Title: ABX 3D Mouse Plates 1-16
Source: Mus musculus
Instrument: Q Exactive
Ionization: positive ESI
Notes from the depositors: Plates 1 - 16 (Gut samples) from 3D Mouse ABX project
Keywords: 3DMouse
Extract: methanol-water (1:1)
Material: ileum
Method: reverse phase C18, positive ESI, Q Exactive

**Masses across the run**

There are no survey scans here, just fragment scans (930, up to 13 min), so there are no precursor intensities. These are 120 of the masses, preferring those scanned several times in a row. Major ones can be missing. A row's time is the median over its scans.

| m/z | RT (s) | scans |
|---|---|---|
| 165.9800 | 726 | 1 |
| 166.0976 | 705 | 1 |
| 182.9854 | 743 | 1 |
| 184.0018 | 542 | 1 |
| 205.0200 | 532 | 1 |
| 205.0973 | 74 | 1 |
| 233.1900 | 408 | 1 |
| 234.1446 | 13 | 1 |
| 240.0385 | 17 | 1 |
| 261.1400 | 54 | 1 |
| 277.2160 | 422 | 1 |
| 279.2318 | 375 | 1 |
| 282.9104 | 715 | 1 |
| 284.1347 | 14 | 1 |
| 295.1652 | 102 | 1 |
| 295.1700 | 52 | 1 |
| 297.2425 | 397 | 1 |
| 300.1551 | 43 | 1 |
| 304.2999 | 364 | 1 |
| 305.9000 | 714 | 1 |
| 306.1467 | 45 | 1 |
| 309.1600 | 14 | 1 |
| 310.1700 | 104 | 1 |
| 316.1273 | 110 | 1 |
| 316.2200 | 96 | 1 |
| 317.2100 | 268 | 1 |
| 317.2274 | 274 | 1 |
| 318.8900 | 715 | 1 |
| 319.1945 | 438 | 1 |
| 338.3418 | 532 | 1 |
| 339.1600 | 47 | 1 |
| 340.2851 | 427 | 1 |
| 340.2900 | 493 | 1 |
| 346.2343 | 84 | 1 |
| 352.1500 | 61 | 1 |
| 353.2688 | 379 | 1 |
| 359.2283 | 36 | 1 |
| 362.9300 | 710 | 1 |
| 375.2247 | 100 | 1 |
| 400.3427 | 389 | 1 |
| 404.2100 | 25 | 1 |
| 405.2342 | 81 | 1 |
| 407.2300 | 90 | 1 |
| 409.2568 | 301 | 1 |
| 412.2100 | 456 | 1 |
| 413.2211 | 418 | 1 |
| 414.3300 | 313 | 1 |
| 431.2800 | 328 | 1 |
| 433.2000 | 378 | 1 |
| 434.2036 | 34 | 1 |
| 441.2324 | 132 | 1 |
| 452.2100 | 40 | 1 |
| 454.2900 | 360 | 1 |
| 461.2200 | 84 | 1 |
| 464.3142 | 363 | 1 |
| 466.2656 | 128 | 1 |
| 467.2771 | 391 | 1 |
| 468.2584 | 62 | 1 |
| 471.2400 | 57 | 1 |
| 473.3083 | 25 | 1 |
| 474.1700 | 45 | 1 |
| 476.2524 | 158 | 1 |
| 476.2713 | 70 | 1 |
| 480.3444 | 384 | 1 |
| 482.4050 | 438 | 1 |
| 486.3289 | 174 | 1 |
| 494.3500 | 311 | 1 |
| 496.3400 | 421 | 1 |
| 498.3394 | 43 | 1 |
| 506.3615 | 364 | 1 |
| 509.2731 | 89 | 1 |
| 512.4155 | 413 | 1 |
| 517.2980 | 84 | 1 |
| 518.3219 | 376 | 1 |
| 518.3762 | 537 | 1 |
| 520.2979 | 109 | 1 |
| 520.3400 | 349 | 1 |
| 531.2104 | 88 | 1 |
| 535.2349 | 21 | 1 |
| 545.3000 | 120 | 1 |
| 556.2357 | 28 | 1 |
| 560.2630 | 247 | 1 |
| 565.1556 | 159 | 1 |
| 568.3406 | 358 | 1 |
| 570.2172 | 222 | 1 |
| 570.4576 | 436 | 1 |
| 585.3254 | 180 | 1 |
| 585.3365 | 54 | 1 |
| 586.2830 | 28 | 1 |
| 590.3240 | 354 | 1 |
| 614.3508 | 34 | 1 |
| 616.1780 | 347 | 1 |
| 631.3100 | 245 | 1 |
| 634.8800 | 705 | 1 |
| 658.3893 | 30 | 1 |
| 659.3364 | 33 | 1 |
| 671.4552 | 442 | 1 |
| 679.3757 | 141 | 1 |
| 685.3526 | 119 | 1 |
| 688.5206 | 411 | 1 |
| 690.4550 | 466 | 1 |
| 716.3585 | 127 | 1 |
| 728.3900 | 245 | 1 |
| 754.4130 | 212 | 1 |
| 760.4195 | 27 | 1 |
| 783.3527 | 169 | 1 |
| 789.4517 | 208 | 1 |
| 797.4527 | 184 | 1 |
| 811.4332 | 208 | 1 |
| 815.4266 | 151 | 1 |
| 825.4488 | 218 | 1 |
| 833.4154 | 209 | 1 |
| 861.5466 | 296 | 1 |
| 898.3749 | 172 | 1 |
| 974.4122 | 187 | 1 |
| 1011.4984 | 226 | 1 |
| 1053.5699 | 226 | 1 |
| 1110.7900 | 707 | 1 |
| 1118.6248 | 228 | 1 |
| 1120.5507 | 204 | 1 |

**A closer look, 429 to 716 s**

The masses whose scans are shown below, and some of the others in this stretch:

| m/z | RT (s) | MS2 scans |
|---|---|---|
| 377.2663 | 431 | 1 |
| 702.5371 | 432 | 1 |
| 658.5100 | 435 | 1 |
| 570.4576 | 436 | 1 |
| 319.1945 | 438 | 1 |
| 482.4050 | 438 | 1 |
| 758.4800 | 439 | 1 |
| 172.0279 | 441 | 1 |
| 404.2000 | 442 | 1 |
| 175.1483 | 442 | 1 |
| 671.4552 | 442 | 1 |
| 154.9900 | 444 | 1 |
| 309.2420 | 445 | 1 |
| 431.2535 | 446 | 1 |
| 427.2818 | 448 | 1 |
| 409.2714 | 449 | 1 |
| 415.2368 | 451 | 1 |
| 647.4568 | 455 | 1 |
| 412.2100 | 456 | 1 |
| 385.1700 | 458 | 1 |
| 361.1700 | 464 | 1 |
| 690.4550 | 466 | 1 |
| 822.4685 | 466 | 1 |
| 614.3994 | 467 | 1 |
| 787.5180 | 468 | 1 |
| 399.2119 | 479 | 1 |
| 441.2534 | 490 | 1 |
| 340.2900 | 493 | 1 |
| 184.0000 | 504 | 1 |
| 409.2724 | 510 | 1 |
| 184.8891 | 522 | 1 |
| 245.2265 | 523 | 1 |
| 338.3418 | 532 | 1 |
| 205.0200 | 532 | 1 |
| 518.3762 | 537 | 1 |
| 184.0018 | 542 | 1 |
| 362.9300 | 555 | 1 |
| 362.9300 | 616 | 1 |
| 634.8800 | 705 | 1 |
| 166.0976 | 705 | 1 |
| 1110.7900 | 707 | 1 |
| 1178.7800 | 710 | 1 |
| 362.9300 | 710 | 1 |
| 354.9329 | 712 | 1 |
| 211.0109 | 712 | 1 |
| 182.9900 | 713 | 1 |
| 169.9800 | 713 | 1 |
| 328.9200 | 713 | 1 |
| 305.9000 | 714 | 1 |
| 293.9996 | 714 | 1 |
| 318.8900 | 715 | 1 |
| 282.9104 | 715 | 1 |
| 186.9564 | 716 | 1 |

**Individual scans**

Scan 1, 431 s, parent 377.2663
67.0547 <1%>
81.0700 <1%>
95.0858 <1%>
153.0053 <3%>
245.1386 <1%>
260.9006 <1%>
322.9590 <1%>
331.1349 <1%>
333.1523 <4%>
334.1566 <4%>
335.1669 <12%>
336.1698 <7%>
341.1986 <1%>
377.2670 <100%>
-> Ion formula C21H38NaO4+; adduct and structure open. Another ion of the same compound would help confirm this.

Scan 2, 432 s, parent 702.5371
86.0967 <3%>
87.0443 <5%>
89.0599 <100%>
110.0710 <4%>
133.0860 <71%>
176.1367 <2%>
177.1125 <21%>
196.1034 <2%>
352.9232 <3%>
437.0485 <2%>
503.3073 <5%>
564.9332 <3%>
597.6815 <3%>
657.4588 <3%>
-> Best ion formula, uncertain: C35H76NO12+. Estimated probability 0.58.
Peak formulas, by exact mass: 503.3073 C22H47O12+ loss of C13H29N; 177.1125 C8H17O4+; 133.0860 C6H13O3+; 89.0599 C4H9O2+; 87.0443 C4H7O2+
Chance of each structure for C35H72O12 [M+NH4]+: CCCCCCCCCCCCCOCCOCCOCCOCCOCCOCCOCCOCCOCCOCCOCCO: 0.41; something else: 0.59

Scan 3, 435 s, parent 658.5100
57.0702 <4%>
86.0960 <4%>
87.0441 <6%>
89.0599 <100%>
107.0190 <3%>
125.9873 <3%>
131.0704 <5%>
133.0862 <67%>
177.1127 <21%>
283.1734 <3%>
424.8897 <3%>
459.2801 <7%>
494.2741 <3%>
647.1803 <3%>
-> Likely formula C33H68O11 ([M+NH4]+, ion C33H72NO11+). Estimated probability 0.78. Likely class: Organooxygen compounds.
Peak formulas, by exact mass: 459.2801 C20H43O11+ loss of C13H29N; 177.1127 C8H17O4+; 133.0862 C6H13O3+; 131.0704 C6H11O3+; 89.0599 C4H9O2+; 87.0441 C4H7O2+
Chance of each structure for C33H68O11 [M+NH4]+: C13-Alcohol-10-ethoxylate, CCCCCCCCCCCCCOCCOCCOCCOCCOCCOCCOCCOCCOCCOCCO: 0.23; CCCCCCCCCCCC(C)OCCOCCOCCOCCOCCOCCOCCOCCOCCOCCO: 0.20; CC(C)CCCCCCCCCCOCCOCCOCCOCCOCCOCCOCCOCCOCCOCCO: 0.05; something else: 0.52

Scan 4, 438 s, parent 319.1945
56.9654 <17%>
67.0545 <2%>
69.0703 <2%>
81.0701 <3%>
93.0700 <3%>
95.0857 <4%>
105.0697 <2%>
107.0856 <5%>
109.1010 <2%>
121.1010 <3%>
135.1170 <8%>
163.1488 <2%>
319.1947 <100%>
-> Fragments with one fitting formula: 163.1488 C12H19+, 135.1170 C10H15+, 121.1010 C9H13+, 109.1010 C8H13+, 107.0856 C8H11+, 105.0697 C8H9+, 95.0857 C7H11+, 93.0700 C7H9+, 81.0701 C6H9+, 69.0703 C5H9+, 67.0545 C5H7+.

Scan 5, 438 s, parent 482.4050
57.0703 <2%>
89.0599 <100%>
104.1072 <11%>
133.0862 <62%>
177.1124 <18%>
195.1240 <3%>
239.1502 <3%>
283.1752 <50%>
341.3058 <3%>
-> Likely formula C25H52O7 ([M+NH4]+, ion C25H56NO7+). Estimated probability 0.88. Likely class: Organooxygen compounds.
Peak formulas, by exact mass: 283.1752 C12H27O7+ loss of C13H29N
Chance of each structure for C25H52O7 [M+NH4]+: CCCCCCCCCCCCCOCCOCCOCCOCCOCCOCCO: 0.27; CCCCCCCCCCCC(C)OCCOCCOCCOCCOCCOCCO (in silico): 0.08; something else: 0.65

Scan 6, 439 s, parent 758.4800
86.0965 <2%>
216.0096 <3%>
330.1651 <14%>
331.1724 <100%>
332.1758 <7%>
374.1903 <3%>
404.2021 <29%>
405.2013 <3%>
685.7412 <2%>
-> Candidate ion formulas, none certain: C38H68N3O12+ 0.08.

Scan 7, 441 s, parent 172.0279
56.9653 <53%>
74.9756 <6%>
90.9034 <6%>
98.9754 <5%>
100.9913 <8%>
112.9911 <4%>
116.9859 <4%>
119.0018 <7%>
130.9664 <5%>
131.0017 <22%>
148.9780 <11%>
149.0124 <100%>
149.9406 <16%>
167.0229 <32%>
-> Likely calcium adduct ion: CaC6H9N2Na+. Estimated probability 0.75.

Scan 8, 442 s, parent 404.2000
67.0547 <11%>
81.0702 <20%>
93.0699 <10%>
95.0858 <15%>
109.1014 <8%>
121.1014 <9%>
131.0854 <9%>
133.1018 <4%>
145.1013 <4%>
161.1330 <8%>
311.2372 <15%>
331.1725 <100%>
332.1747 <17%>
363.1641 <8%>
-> Fragments with one fitting formula: 161.1330 C12H17+, 131.0854 C10H11+, 121.1014 C9H13+, 109.1014 C8H13+, 95.0858 C7H11+, 93.0699 C7H9+, 81.0702 C6H9+, 67.0547 C5H7+. Candidate ion formulas, none certain: C21H30N3O3S+ 0.35.

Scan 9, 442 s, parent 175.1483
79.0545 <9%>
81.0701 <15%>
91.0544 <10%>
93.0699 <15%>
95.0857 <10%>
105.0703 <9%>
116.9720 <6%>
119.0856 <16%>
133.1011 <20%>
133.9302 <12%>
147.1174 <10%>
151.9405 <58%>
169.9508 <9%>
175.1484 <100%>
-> Ion formula C13H19+; adduct and structure open. Estimated probability 1.00.
Peak formulas, by exact mass: 175.1484 C13H19+ precursor; 147.1174 C11H15+ loss of C2H4; 133.1011 C10H13+ loss of C3H6; 119.0856 C9H11+ loss of C4H8; 105.0703 C8H9+ loss of C5H10; 95.0857 C7H11+ loss of C6H8; 93.0699 C7H9+ loss of C6H10; 91.0544 C7H7+ loss of C6H12; 81.0701 C6H9+ loss of C7H10; 79.0545 C6H7+ loss of C7H12

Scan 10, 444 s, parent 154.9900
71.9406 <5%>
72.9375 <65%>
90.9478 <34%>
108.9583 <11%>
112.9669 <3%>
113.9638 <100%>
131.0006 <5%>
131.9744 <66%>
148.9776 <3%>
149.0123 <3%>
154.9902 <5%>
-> Likely inorganic or metal-containing ion. Estimated probability 0.80.

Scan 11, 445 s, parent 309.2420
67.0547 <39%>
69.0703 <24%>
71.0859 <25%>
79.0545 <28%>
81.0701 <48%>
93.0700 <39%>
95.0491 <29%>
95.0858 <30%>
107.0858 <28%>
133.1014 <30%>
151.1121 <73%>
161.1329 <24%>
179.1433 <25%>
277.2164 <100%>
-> Probably FA 18:3;O methyl ester, C19H32O3, as [M+H]+. Estimated probability 0.75.
Peak formulas, by exact mass: 277.2164 C18H29O2+ loss of CH4O; 179.1433 C12H19O+ loss of C7H14O2; 161.1329 C12H17+ loss of C7H16O3; 151.1121 C10H15O+ loss of C9H18O2; 133.1014 C10H13+ loss of C9H20O3; 107.0858 C8H11+; 95.0858 C7H11+; 95.0491 C6H7O+; 93.0700 C7H9+; 81.0701 C6H9+; 79.0545 C6H7+; 71.0859 C5H11+; 69.0703 C5H9+; 67.0547 C5H7+

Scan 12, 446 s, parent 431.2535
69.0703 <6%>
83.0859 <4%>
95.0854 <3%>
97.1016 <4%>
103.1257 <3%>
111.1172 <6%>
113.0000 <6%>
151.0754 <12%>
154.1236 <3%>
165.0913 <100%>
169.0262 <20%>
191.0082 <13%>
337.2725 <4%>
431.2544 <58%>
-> Best ion formula, uncertain: C24H35N2O5+. This scan alone may not settle the call. Estimated probability 0.77.
Peak formulas, by exact mass: 431.2544 C24H35N2O5+ precursor; 165.0913 C10H13O2+; 151.0754 C9H11O2+; 111.1172 C8H15+; 83.0859 C6H11+; 69.0703 C5H9+

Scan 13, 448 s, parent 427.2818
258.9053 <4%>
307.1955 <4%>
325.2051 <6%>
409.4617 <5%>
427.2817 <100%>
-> Ion formula C25H40NaO4+; adduct and structure open. Another ion of the same compound would help confirm this.

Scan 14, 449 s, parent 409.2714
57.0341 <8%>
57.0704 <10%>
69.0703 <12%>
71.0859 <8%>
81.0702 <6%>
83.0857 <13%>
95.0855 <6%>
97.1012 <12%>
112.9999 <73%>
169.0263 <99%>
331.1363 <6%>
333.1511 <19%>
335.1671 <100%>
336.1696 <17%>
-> Likely formula C20H41O6P ([M+H]+, ion C20H42O6P+). This scan alone may not settle the call. Estimated probability 0.82.
Peak formulas, by exact mass: 169.0263 C4H10O5P+; 112.9999 CH6O4P+; 97.1012 C7H13+; 95.0855 C7H11+; 83.0857 C6H11+; 81.0702 C6H9+; 71.0859 C5H11+; 69.0703 C5H9+; 57.0704 C4H9+; 57.0341 C3H5O+
Chance of each structure for C20H41O6P [M+H]+: CCCCCCCCCCCCCCCC1OCC(COP(=O)(O)OC)O1 (in silico): 0.15; something else: 0.85

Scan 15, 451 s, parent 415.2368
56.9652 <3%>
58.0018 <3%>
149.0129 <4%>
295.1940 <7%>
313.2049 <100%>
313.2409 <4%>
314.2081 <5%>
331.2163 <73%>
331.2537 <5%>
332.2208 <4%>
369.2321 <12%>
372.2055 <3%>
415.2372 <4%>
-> Neutral losses: CH2O2 to 369.2321. Candidate ion formulas, none certain: C19H35N4O4S+ 0.20.

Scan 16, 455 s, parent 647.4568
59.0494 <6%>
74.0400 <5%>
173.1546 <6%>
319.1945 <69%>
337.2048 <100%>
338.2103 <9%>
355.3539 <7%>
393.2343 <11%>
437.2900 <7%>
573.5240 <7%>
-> Fragments with one fitting formula: 173.1546 C10H21O2+, 59.0494 C3H7O+.

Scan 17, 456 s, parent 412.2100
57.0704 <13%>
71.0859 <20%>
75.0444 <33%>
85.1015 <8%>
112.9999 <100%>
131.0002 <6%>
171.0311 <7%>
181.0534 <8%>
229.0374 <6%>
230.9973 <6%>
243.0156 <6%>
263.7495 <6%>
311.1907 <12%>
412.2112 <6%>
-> Fragments with one fitting formula: 85.1015 C6H13+, 75.0444 C3H7O2+, 71.0859 C5H11+, 57.0704 C4H9+.

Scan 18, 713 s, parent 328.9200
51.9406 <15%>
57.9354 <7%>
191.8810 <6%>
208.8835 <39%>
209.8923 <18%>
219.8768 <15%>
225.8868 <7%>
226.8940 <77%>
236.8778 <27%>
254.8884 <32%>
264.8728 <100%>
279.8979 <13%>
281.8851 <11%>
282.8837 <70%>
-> Likely inorganic or metal-containing ion. Estimated probability 0.80.

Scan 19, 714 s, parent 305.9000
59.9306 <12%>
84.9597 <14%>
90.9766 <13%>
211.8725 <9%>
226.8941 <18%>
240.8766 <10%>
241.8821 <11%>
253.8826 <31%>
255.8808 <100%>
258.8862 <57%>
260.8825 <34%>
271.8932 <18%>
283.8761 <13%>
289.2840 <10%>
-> Likely inorganic or metal-containing ion. Estimated probability 0.80.

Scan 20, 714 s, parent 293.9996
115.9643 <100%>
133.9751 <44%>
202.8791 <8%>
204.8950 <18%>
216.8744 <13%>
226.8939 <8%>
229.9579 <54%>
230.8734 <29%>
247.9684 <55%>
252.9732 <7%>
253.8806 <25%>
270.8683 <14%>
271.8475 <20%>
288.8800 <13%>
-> Likely inorganic or metal-containing ion. Estimated probability 0.80.

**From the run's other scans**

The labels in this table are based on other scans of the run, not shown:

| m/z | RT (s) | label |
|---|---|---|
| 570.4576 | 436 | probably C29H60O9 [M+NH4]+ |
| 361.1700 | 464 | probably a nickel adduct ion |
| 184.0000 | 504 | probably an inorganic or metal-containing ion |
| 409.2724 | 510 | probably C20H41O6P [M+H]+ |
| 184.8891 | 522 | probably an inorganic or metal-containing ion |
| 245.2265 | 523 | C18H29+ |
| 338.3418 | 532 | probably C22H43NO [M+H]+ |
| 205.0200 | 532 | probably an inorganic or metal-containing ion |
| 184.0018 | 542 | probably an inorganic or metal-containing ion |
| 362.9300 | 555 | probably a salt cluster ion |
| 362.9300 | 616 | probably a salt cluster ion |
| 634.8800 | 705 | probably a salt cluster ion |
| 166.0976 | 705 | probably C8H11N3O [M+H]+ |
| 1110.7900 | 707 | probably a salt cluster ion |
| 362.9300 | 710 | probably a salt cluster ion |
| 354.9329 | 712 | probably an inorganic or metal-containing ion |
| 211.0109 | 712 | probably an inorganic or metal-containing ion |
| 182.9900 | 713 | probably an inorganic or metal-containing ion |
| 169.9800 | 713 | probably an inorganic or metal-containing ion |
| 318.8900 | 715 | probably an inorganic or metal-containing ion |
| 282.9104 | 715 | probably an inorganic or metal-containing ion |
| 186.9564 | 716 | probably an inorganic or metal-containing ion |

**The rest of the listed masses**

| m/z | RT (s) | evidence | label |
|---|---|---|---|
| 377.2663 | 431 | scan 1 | probably C21H38NaO4+ |
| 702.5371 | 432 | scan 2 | tentatively C35H76NO12+ |
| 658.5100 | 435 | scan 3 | probably C33H68O11 [M+NH4]+ |
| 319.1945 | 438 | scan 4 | unassigned |
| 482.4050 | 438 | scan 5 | probably C25H52O7 [M+NH4]+ |
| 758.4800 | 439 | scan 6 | unassigned |
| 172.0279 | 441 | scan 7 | probably a calcium adduct ion |
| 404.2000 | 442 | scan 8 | unassigned |
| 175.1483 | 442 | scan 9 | C13H19+ |
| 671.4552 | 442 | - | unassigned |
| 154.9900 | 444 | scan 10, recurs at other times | probably an inorganic or metal-containing ion (perhaps background, or a peak's tail) |
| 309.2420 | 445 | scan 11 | likely FA 18:3;O methyl ester, C19H32O3 [M+H]+ |
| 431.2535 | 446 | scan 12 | tentatively C24H35N2O5+ |
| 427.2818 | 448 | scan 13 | probably C25H40NaO4+ |
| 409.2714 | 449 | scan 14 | probably C20H41O6P [M+H]+ |
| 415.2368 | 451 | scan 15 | unassigned |
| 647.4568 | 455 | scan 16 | unassigned |
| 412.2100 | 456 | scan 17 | unassigned |
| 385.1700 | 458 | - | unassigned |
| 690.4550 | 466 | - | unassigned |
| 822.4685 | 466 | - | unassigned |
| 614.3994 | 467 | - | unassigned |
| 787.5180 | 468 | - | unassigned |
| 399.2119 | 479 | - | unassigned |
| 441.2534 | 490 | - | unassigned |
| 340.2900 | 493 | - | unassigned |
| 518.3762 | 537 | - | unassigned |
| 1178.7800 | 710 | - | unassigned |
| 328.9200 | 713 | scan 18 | probably an inorganic or metal-containing ion |
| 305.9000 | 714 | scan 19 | probably an inorganic or metal-containing ion |
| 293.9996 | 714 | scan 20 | probably an inorganic or metal-containing ion |